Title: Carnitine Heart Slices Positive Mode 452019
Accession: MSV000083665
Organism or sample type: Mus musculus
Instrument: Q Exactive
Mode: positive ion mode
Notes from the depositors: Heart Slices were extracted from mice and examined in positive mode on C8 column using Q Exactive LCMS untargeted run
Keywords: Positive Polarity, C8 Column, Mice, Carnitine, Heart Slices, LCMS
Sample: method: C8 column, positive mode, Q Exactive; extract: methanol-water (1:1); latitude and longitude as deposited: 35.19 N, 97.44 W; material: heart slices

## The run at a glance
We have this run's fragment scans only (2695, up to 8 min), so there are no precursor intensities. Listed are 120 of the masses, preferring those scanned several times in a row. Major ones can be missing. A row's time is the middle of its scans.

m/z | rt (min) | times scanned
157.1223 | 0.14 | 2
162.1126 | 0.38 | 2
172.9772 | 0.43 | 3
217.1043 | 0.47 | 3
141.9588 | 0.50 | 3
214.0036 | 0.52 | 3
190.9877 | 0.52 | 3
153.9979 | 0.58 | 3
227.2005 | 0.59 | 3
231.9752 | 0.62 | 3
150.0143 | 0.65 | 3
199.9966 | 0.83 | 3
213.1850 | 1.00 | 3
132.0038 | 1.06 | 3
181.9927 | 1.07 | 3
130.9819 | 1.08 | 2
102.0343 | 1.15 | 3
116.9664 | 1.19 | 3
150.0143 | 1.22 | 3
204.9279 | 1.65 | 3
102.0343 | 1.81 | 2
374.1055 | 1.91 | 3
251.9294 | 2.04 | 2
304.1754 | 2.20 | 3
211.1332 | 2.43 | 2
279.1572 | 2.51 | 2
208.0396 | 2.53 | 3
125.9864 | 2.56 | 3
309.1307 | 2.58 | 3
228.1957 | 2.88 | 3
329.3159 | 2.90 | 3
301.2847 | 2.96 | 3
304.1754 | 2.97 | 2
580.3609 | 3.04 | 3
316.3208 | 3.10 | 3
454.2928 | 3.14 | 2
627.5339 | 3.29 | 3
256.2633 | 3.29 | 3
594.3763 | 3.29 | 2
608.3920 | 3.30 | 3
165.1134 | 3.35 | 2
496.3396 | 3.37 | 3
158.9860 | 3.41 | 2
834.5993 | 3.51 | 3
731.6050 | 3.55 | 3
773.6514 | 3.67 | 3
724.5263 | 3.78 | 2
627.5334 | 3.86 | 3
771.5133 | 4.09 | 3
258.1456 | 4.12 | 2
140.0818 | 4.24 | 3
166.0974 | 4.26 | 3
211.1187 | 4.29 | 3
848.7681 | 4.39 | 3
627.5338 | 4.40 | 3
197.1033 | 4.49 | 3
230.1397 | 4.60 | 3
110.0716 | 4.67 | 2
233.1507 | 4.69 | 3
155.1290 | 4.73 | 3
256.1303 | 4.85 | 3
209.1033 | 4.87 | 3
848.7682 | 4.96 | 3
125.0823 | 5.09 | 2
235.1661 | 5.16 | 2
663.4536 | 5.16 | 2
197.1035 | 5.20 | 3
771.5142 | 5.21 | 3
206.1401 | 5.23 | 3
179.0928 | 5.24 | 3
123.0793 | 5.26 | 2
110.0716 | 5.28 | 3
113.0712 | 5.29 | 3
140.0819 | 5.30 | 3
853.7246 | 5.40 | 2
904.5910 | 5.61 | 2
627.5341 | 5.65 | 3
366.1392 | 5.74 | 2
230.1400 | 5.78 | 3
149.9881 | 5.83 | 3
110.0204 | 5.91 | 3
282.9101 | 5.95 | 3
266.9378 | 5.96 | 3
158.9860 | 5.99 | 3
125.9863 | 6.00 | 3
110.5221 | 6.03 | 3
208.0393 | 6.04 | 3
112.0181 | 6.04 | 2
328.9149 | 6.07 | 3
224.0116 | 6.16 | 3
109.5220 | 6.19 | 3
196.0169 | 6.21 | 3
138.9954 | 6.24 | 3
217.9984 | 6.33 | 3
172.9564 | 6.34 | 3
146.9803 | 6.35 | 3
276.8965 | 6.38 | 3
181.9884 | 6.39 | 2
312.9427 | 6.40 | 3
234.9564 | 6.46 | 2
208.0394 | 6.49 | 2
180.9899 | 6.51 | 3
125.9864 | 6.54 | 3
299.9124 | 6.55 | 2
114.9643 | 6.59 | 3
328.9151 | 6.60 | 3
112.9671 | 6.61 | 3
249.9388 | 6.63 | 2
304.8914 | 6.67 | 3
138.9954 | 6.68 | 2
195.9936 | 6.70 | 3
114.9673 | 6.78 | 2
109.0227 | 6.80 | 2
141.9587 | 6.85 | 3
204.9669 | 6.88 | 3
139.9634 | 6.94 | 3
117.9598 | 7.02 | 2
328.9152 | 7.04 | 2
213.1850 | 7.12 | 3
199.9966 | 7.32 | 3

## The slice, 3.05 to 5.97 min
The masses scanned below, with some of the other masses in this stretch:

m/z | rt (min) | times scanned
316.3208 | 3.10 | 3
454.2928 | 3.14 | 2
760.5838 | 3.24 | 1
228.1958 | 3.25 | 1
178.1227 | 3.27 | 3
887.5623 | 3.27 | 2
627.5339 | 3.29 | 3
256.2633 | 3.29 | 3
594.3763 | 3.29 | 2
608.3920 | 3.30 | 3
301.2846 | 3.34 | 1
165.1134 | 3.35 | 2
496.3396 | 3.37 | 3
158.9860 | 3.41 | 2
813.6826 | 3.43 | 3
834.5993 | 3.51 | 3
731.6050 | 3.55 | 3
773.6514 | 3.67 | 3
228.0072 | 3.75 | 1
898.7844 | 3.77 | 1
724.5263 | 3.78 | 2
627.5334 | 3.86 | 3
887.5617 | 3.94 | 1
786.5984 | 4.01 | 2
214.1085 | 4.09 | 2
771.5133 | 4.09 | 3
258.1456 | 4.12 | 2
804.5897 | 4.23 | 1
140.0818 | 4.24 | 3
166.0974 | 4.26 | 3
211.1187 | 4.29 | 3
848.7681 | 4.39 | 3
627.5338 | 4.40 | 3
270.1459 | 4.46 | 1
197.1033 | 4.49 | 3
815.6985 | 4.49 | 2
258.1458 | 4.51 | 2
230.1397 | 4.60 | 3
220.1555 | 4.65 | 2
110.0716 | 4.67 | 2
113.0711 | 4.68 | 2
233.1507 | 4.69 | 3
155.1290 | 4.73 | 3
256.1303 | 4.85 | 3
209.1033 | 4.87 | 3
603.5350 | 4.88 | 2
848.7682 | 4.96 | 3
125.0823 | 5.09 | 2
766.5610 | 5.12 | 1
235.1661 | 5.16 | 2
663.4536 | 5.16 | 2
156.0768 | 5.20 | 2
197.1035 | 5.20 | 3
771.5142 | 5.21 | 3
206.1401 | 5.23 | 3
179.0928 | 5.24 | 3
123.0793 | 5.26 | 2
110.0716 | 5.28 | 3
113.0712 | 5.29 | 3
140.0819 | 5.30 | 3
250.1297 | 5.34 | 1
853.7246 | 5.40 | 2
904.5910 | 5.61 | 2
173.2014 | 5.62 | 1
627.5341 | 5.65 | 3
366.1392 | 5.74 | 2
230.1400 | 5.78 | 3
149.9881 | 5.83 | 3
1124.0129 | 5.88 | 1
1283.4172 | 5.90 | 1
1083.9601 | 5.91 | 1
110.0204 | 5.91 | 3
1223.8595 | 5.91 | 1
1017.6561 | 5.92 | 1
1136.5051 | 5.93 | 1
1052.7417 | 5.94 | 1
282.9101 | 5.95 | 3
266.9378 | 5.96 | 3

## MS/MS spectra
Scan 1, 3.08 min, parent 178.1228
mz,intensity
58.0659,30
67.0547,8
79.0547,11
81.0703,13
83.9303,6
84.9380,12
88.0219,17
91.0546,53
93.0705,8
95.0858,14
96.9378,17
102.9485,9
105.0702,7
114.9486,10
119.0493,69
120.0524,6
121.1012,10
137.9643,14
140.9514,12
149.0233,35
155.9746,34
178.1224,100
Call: Likely formula C11H15NO ([M+H]+, ion C11H16NO+). Confidence 0.83.
Peak assignments:
- 58.0659 C3H8N+
- 67.0547 C5H7+
- 79.0547 C6H7+ (loss of C5H9NO)
- 81.0703 C6H9+ (loss of C5H7NO)
- 91.0546 C7H7+ (loss of C4H9NO)
- 93.0705 C7H9+ (loss of C4H7NO)
- 95.0858 C7H11+ (loss of C4H5NO)
- 105.0702 C8H9+ (loss of C3H7NO)
- 119.0493 C8H7O+ (loss of C3H9N)
- 121.1012 C9H13+ (loss of C2H3NO)
- 178.1224 C11H16NO+ precursor

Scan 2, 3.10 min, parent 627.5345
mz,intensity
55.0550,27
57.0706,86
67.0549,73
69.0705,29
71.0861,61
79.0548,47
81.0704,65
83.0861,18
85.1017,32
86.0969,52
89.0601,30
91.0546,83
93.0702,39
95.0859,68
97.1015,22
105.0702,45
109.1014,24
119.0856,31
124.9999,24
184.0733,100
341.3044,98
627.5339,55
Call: Small ions: 119.0856 C9H11+, 109.1014 C8H13+, 105.0702 C8H9+, 97.1015 C7H13+, 95.0859 C7H11+, 93.0702 C7H9+, 91.0546 C7H7+, 89.0601 C4H9O2+, 86.0969 C5H12N+, 85.1017 C6H13+, 83.0861 C6H11+, 81.0704 C6H9+, 79.0548 C6H7+, 71.0861 C5H11+, 69.0705 C5H9+, 67.0549 C5H7+, 57.0706 C4H9+, 55.0550 C4H7+.

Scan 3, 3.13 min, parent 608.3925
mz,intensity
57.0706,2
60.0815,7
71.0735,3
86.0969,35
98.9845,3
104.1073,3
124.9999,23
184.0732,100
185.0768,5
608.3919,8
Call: A weak lead: PC 22:1;O, C30H58NO9P, [M+H]+. Confidence 0.72.
Peak assignments:
- 60.0815 C3H10N+
- 86.0969 C5H12N+
- 124.9999 C2H6O4P+
- 184.0732 C5H15NO4P+
- 608.3919 C30H59NO9P+ precursor

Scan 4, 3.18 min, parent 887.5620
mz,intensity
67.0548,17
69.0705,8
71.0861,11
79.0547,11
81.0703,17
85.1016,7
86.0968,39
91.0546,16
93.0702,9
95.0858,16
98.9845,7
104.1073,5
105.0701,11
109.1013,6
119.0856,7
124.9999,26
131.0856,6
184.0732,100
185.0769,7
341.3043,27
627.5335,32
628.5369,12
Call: Small ions: 131.0856 C10H11+, 119.0856 C9H11+, 109.1013 C8H13+, 105.0701 C8H9+, 104.1073 C5H14NO+, 95.0858 C7H11+, 93.0702 C7H9+, 91.0546 C7H7+, 86.0968 C5H12N+, 85.1016 C6H13+, 81.0703 C6H9+, 79.0547 C6H7+, 71.0861 C5H11+, 69.0705 C5H9+, 67.0548 C5H7+.

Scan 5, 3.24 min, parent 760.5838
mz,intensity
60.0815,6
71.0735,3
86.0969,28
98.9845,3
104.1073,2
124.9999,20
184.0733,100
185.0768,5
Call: phosphatidylcholine; PC 34:1; C42H82NO8P; [M+H]+. Only the total of carbons and double bonds is known.
Peak assignments:
- 60.0815 C3H10N+
- 86.0969 C5H12N+
- 124.9999 C2H6O4P+
- 184.0733 C5H15NO4P+

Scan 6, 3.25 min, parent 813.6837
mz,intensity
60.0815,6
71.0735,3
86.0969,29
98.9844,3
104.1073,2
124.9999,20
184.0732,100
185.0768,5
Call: sphingomyelin; SM 42:2;O2; C47H93N2O6P; [M+H]+. Only the total of carbons and double bonds is known.
Peak assignments:
- 60.0815 C3H10N+
- 86.0969 C5H12N+
- 124.9999 C2H6O4P+
- 184.0732 C5H15NO4P+

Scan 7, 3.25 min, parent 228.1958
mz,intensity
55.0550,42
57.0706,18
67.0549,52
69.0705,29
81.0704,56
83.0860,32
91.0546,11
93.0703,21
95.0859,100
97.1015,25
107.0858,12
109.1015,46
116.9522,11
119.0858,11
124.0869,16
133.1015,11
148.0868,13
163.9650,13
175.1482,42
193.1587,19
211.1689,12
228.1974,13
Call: Composition C13H26NO2+; not identified further. Confidence 1.00.
Peak assignments:
- 55.0550 C4H7+
- 57.0706 C4H9+
- 67.0549 C5H7+
- 69.0705 C5H9+
- 81.0704 C6H9+
- 83.0860 C6H11+
- 91.0546 C7H7+
- 93.0703 C7H9+
- 95.0859 C7H11+
- 97.1015 C7H13+
- 107.0858 C8H11+
- 109.1015 C8H13+
- 119.0858 C9H11+
- 133.1015 C10H13+
- 175.1482 C13H19+ (loss of 2 H2O + NH3)
- 193.1587 C13H21O+ (loss of H2O + NH3)
- 211.1689 C13H23O2+ (loss of NH3)
- 228.1974 C13H26NO2+ precursor

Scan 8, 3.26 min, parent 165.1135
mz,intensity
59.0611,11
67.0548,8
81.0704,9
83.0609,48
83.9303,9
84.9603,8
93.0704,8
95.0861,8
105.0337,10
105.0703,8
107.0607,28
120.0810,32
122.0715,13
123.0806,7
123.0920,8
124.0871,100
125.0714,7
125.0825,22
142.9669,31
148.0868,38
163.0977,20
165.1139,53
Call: Composition C8H13N4+; not identified further. Confidence 0.99.
Peak assignments:
- 59.0611 C2H7N2+
- 67.0548 C5H7+ (loss of C3H6N4)
- 81.0704 C6H9+ (loss of C2H4N4)
- 83.0609 C4H7N2+ (loss of C4H6N2)
- 107.0607 C6H7N2+ (loss of C2H6N2)
- 122.0715 C6H8N3+ (loss of C2H5N)
- 123.0920 C7H11N2+ (loss of CH2N2)
- 124.0871 C6H10N3+ (loss of C2H3N)
- 125.0825 C5H9N4+ (loss of C3H4)
- 148.0868 C8H10N3+ (loss of NH3)
- 165.1139 C8H13N4+ precursor

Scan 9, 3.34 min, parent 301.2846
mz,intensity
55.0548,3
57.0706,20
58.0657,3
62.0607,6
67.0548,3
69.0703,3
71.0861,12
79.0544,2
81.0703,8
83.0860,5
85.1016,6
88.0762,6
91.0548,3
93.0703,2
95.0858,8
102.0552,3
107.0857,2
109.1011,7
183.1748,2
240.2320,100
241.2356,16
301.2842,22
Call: Likely lauramidopropyl dimethylamine oxide, CCCCCCCCCCCC(=O)NCCC[N+](C)(C)[O-] or a close isomer (C17H36N2O2, [M+H]+). Confidence 0.73.
Peak assignments:
- 57.0706 C4H9+
- 62.0607 C2H8NO+
- 71.0861 C5H11+
- 81.0703 C6H9+
- 83.0860 C6H11+
- 85.1016 C6H13+
- 88.0762 C4H10NO+
- 95.0858 C7H11+
- 109.1011 C8H13+
- 240.2320 C15H30NO+ (loss of C2H7NO)
- 301.2842 C17H37N2O2+ precursor

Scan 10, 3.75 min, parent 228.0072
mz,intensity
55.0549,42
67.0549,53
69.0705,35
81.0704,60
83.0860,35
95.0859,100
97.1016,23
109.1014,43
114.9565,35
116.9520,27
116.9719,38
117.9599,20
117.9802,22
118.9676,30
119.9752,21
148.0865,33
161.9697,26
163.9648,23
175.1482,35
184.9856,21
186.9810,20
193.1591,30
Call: No annotation.

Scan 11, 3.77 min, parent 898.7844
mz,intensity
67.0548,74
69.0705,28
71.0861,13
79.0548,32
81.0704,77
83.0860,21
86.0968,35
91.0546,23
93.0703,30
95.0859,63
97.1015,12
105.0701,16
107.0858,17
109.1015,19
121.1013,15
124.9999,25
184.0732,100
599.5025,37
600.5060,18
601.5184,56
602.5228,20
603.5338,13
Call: The ion is best explained as C57H104NO6+.
Peak assignments:
- 67.0548 C5H7+
- 69.0705 C5H9+
- 71.0861 C5H11+
- 79.0548 C6H7+
- 81.0704 C6H9+
- 83.0860 C6H11+
- 86.0968 C5H12N+
- 91.0546 C7H7+
- 93.0703 C7H9+
- 95.0859 C7H11+
- 97.1015 C7H13+
- 105.0701 C8H9+
- 107.0858 C8H11+
- 109.1015 C8H13+
- 121.1013 C9H13+
- 599.5025 C39H67O4+
- 601.5184 C39H69O4+
- 603.5338 C39H71O4+

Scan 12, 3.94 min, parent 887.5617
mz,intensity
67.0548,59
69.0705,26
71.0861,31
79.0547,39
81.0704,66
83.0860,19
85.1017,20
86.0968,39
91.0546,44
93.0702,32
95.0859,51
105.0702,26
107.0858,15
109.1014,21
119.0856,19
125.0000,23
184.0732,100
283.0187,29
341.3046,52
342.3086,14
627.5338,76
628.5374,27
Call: Small ions: 119.0856 C9H11+, 109.1014 C8H13+, 107.0858 C8H11+, 105.0702 C8H9+, 95.0859 C7H11+, 93.0702 C7H9+, 91.0546 C7H7+, 86.0968 C5H12N+, 85.1017 C6H13+, 83.0860 C6H11+, 81.0704 C6H9+, 79.0547 C6H7+, 71.0861 C5H11+, 69.0705 C5H9+, 67.0548 C5H7+.

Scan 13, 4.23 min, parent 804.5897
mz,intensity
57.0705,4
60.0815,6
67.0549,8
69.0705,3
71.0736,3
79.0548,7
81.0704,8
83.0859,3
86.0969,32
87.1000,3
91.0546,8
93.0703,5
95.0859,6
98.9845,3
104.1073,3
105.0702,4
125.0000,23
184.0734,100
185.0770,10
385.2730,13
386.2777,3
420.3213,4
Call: Tentative composition C47H83NO7P+. Confidence 0.58.
Peak assignments:
- 60.0815 C3H10N+
- 67.0549 C5H7+
- 79.0548 C6H7+
- 81.0704 C6H9+
- 86.0969 C5H12N+
- 91.0546 C7H7+
- 93.0703 C7H9+
- 95.0859 C7H11+
- 125.0000 C2H6O4P+
- 184.0734 C5H15NO4P+

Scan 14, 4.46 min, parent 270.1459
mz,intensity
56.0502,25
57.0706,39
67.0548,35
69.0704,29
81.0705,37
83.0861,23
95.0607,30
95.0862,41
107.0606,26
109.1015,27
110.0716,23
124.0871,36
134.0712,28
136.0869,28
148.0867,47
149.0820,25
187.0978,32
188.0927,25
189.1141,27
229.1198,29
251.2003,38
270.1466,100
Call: Tentative composition C12H20N3O4+. This spectrum alone may not be enough to confirm it. Confidence 0.53.
Peak assignments:
- 56.0502 C3H6N+
- 57.0706 C4H9+
- 67.0548 C5H7+
- 69.0704 C5H9+
- 81.0705 C6H9+
- 83.0861 C6H11+
- 95.0607 C5H7N2+
- 95.0862 C7H11+
- 107.0606 C6H7N2+
- 109.1015 C8H13+
- 110.0716 C5H8N3+
- 124.0871 C6H10N3+
- 134.0712 C7H8N3+
- 136.0869 C7H10N3+
- 148.0867 C8H10N3+
- 149.0820 C6H13O4+
- 187.0978 C9H15O4+ (loss of C3H5N3)
- 188.0927 C8H14NO4+ (loss of C4H6N2)
- 229.1198 C10H17N2O4+ (loss of C2H3N)
- 270.1466 C12H20N3O4+ precursor

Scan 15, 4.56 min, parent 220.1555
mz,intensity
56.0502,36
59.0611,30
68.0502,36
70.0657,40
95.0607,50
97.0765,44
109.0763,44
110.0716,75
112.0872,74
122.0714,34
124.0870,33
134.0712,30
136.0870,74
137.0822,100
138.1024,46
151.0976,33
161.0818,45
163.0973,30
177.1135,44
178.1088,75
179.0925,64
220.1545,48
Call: Tentative composition C11H18N5+. Confidence 0.52.
Peak assignments:
- 56.0502 C3H6N+
- 59.0611 C2H7N2+
- 68.0502 C4H6N+
- 70.0657 C4H8N+
- 95.0607 C5H7N2+
- 97.0765 C5H9N2+
- 109.0763 C6H9N2+
- 110.0716 C5H8N3+
- 112.0872 C5H10N3+
- 122.0714 C6H8N3+ (loss of C5H10N2)
- 124.0870 C6H10N3+ (loss of C5H8N2)
- 134.0712 C7H8N3+ (loss of C4H10N2)
- 136.0870 C7H10N3+ (loss of C4H8N2)
- 137.0822 C6H9N4+ (loss of C5H9N)
- 138.1024 C7H12N3+ (loss of C4H6N2)
- 151.0976 C7H11N4+ (loss of C4H7N)
- 161.0818 C8H9N4+ (loss of C3H9N)
- 178.1088 C8H12N5+ (loss of C3H6)
- 220.1545 C11H18N5+ precursor

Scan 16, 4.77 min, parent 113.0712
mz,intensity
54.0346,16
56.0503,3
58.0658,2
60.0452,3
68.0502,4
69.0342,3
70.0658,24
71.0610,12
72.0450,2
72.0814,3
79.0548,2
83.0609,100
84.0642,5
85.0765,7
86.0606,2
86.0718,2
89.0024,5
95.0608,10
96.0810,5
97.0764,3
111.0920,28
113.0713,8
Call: Composition C5H9N2O+; not identified further. Confidence 0.99.
Peak assignments:
- 54.0346 C3H4N+ (loss of C2H5NO)
- 68.0502 C4H6N+ (loss of CH3NO)
- 70.0658 C4H8N+ (loss of HNCO)
- 71.0610 C3H7N2+ (loss of C2H2O)
- 83.0609 C4H7N2+ (loss of CH2O)
- 85.0765 C4H9N2+ (loss of CO)
- 95.0608 C5H7N2+ (loss of H2O)
- 113.0713 C5H9N2O+ precursor

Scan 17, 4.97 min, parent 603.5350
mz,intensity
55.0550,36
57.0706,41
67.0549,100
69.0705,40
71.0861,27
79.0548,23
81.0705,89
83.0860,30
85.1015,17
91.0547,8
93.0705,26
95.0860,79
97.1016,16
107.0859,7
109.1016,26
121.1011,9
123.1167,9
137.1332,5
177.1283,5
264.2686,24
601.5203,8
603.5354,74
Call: Likely formula C39H72O5 ([M+H-H2O]+, ion C39H71O4+). Confidence 0.92. Likely class: Glycerolipids.
Peak assignments:
- 55.0550 C4H7+
- 57.0706 C4H9+
- 67.0549 C5H7+
- 69.0705 C5H9+
- 71.0861 C5H11+
- 79.0548 C6H7+
- 81.0705 C6H9+
- 83.0860 C6H11+
- 85.1015 C6H13+
- 91.0547 C7H7+
- 93.0705 C7H9+
- 95.0860 C7H11+
- 97.1016 C7H13+
- 107.0859 C8H11+
- 109.1016 C8H13+
- 121.1011 C9H13+
- 123.1167 C9H15+
- 137.1332 C10H17+
- 177.1283 C12H17O+
- 603.5354 C39H71O4+ precursor

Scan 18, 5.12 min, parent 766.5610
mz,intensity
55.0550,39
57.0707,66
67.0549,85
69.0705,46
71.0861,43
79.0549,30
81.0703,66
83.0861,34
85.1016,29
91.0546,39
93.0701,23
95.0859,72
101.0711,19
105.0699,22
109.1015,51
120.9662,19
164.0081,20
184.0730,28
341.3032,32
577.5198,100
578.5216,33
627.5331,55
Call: Tentative composition C40H81NO10P+. Confidence 0.80. Likely class: Glycerophospholipids.
Peak assignments:
- 55.0550 C4H7+
- 57.0707 C4H9+
- 67.0549 C5H7+
- 69.0705 C5H9+
- 71.0861 C5H11+
- 79.0549 C6H7+
- 81.0703 C6H9+
- 83.0861 C6H11+
- 85.1016 C6H13+
- 91.0546 C7H7+
- 93.0701 C7H9+
- 95.0859 C7H11+
- 105.0699 C8H9+
- 109.1015 C8H13+
- 184.0730 C5H15NO4P+
- 577.5198 C37H69O4+

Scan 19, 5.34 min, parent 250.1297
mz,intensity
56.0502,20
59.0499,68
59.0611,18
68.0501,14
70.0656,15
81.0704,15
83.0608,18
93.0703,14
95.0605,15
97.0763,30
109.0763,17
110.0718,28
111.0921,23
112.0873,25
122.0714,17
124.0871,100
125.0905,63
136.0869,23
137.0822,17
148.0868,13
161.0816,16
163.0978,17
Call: Composition C11H16N5O2+; not identified further. Another ion of the same compound would help confirm this. Confidence 0.90.
Peak assignments:
- 56.0502 C3H6N+
- 59.0499 C3H7O+
- 59.0611 C2H7N2+
- 68.0501 C4H6N+
- 70.0656 C4H8N+
- 81.0704 C6H9+
- 83.0608 C4H7N2+
- 93.0703 C7H9+
- 95.0605 C5H7N2+
- 97.0763 C5H9N2+
- 109.0763 C6H9N2+
- 110.0718 C5H8N3+
- 111.0921 C6H11N2+
- 112.0873 C5H10N3+
- 122.0714 C6H8N3+
- 124.0871 C6H10N3+
- 136.0869 C7H10N3+
- 137.0822 C6H9N4+
- 148.0868 C8H10N3+
- 163.0978 C8H11N4+ (loss of C3H5NO2)

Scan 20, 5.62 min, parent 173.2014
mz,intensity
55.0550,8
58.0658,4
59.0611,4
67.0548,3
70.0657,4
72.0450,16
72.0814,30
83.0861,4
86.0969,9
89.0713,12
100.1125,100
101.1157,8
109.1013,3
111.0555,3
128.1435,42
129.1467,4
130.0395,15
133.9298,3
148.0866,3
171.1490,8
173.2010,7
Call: Likely formula C10H24N2 ([M+H]+, ion C10H25N2+). Confidence 0.94. Likely class: Organonitrogen compounds.
Possible structures for C10H24N2 [M+H]+ (probability):
- 1-N,1-N,3-N-triethylbutane-1,3-diamine, CCNC(C)CCN(CC)CC (0.13)
- none of these (0.87)
Peak assignments:
- 55.0550 C4H7+
- 58.0658 C3H8N+
- 72.0814 C4H10N+
- 83.0861 C6H11+
- 86.0969 C5H12N+ (loss of C5H13N)
- 100.1125 C6H14N+ (loss of C4H11N)
- 128.1435 C8H18N+ (loss of C2H7N)
- 173.2010 C10H25N2+ precursor

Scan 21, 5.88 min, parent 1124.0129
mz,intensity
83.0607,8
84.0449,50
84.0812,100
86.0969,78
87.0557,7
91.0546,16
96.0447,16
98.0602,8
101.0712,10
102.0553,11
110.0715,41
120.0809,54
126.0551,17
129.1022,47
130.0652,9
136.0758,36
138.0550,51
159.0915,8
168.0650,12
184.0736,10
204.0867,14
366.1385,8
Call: Small ions: 159.0915 C10H11N2+, 130.0652 C9H8N+, 120.0809 C8H10N+, 110.0715 C5H8N3+, 102.0553 C4H8NO2+, 101.0712 C4H9N2O+, 96.0447 C5H6NO+, 91.0546 C7H7+, 87.0557 C3H7N2O+, 86.0969 C5H12N+, 84.0812 C5H10N+, 84.0449 C4H6NO+, 83.0607 C4H7N2+.

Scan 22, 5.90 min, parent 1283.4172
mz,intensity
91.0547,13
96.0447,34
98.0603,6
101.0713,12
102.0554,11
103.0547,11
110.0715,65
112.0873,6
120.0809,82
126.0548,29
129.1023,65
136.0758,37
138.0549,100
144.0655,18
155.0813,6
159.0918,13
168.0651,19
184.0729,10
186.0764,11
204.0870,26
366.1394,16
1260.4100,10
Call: Small ions: 159.0918 C10H11N2+, 144.0655 C6H10NO3+, 120.0809 C8H10N+, 112.0873 C5H10N3+, 110.0715 C5H8N3+, 103.0547 C8H7+, 102.0554 C4H8NO2+, 101.0713 C4H9N2O+, 98.0603 C5H8NO+, 96.0447 C5H6NO+, 91.0547 C7H7+.

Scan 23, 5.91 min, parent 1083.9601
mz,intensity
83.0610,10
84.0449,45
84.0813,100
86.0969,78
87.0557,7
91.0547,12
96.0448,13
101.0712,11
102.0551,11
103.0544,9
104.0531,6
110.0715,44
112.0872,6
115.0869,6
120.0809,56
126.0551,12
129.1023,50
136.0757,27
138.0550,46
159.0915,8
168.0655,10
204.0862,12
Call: Small ions: 159.0915 C10H11N2+, 120.0809 C8H10N+, 115.0869 C5H11N2O+, 112.0872 C5H10N3+, 110.0715 C5H8N3+, 103.0544 C8H7+, 102.0551 C4H8NO2+, 101.0712 C4H9N2O+, 96.0448 C5H6NO+, 91.0547 C7H7+, 87.0557 C3H7N2O+, 86.0969 C5H12N+, 84.0813 C5H10N+, 84.0449 C4H6NO+, 83.0610 C4H7N2+.

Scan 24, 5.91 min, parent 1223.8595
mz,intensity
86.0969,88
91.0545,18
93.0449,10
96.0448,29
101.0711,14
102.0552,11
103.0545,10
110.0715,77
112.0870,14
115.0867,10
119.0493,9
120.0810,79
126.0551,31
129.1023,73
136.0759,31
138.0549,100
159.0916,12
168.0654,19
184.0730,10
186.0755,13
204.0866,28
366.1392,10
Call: Small ions: 159.0916 C10H11N2+, 120.0810 C8H10N+, 115.0867 C5H11N2O+, 112.0870 C5H10N3+, 110.0715 C5H8N3+, 103.0545 C8H7+, 102.0552 C4H8NO2+, 101.0711 C4H9N2O+, 96.0448 C5H6NO+, 93.0449 C5H5N2+, 91.0545 C7H7+, 86.0969 C5H12N+.

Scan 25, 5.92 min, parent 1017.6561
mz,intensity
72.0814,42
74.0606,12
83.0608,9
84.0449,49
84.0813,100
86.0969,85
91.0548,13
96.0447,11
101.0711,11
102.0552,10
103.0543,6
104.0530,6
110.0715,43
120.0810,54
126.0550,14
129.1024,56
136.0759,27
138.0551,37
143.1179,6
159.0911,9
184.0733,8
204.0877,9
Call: Small ions: 120.0810 C8H10N+, 110.0715 C5H8N3+, 103.0543 C8H7+, 102.0552 C4H8NO2+, 101.0711 C4H9N2O+, 96.0447 C5H6NO+, 91.0548 C7H7+, 86.0969 C5H12N+, 84.0813 C5H10N+, 84.0449 C4H6NO+, 83.0608 C4H7N2+, 74.0606 C3H8NO+, 72.0814 C4H10N+.

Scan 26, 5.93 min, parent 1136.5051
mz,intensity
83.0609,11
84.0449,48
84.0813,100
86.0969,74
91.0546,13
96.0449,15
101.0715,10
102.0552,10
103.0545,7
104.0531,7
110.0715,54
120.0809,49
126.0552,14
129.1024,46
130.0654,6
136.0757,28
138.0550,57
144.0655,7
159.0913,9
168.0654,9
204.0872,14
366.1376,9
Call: Small ions: 144.0655 C6H10NO3+, 130.0654 C9H8N+, 120.0809 C8H10N+, 110.0715 C5H8N3+, 103.0545 C8H7+, 102.0552 C4H8NO2+, 101.0715 C4H9N2O+, 96.0449 C5H6NO+, 91.0546 C7H7+, 86.0969 C5H12N+, 84.0813 C5H10N+, 84.0449 C4H6NO+, 83.0609 C4H7N2+.

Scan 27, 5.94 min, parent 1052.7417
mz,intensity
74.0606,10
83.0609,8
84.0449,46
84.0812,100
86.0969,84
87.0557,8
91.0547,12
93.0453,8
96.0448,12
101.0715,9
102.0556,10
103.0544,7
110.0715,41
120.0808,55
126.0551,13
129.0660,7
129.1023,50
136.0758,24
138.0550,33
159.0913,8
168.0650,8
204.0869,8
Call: Small ions: 129.0660 C5H9N2O2+, 120.0808 C8H10N+, 110.0715 C5H8N3+, 103.0544 C8H7+, 102.0556 C4H8NO2+, 101.0715 C4H9N2O+, 96.0448 C5H6NO+, 93.0453 C5H5N2+, 91.0547 C7H7+, 87.0557 C3H7N2O+, 86.0969 C5H12N+, 84.0812 C5H10N+, 84.0449 C4H6NO+, 83.0609 C4H7N2+, 74.0606 C3H8NO+.

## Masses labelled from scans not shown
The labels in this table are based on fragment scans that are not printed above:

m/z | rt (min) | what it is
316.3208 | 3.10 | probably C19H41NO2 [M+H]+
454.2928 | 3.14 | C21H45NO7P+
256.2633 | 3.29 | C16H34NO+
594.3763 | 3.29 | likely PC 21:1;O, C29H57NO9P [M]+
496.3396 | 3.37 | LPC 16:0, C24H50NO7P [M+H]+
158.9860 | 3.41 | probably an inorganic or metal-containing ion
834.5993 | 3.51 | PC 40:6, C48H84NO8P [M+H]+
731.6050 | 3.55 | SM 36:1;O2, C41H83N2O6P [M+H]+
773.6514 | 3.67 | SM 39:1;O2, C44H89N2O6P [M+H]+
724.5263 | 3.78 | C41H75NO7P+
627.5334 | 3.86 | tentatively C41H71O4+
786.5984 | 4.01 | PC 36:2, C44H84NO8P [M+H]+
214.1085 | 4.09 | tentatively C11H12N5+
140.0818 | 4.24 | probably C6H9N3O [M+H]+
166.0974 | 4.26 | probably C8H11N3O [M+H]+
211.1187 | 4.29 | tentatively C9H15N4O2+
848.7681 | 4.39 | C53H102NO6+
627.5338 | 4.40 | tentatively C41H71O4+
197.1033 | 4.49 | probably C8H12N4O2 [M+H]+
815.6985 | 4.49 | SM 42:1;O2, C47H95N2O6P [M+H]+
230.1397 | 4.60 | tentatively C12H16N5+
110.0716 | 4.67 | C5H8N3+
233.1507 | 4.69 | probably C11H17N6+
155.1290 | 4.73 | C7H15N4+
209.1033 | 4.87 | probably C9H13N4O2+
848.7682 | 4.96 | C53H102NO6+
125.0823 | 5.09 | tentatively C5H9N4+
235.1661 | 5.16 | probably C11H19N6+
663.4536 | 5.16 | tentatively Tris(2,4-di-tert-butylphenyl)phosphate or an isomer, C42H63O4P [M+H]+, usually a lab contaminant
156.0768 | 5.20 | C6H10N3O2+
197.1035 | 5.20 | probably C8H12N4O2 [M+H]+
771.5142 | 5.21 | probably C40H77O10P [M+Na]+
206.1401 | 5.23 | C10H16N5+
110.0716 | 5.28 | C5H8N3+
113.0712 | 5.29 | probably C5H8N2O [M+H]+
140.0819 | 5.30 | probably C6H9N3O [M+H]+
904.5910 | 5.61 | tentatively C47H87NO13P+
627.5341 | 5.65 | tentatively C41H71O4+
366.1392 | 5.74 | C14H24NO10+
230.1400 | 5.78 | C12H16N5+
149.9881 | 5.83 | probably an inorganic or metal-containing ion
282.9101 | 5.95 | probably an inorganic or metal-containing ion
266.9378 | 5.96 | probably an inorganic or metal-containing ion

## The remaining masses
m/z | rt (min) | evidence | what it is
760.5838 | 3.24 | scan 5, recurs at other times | PC 34:1, C42H82NO8P [M+H]+ (perhaps background, or a peak's tail)
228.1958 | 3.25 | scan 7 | C13H26NO2+
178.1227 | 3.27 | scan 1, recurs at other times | probably C11H15NO [M+H]+ (perhaps background, or a peak's tail)
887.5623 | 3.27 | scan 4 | not assigned
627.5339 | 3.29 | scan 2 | not assigned
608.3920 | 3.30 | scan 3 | tentatively PC 22:1;O, C30H58NO9P [M+H]+
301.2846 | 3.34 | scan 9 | likely lauramidopropyl dimethylamine oxide or an isomer, C17H36N2O2 [M+H]+, usually a lab contaminant
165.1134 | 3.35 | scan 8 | C8H13N4+
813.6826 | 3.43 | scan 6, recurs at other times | SM 42:2;O2, C47H93N2O6P [M+H]+ (perhaps background, or a peak's tail)
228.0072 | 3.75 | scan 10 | not assigned
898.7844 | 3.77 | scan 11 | C57H104NO6+
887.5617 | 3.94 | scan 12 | not assigned
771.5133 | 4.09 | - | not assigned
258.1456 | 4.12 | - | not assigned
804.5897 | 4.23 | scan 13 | tentatively C47H83NO7P+
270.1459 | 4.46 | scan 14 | tentatively C12H20N3O4+
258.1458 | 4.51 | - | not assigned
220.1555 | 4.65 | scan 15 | tentatively C11H18N5+
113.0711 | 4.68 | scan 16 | C5H9N2O+
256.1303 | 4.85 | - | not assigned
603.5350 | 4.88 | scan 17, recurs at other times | probably C39H72O5 [M+H-H2O]+ (perhaps background, or a peak's tail)
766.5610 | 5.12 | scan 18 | tentatively C40H81NO10P+
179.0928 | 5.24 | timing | probably [M+H-H2O]+ of the molecule that gives 197.1035 (C8H12N4O2)
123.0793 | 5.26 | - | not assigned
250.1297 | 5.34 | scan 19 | probably C11H16N5O2+
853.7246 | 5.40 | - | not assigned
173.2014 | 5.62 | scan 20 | probably C10H24N2 [M+H]+
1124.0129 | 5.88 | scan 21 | not assigned
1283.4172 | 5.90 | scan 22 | not assigned
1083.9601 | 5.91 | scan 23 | not assigned
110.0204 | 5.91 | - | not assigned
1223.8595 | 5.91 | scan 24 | not assigned
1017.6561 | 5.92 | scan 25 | not assigned
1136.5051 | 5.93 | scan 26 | not assigned
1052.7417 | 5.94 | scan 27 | not assigned

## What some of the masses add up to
- At 5.20 min, 2 masses probably come from one molecule, C8H12N4O2: 197.1035 [M+H]+ and 179.0928 [M+H-H2O]+.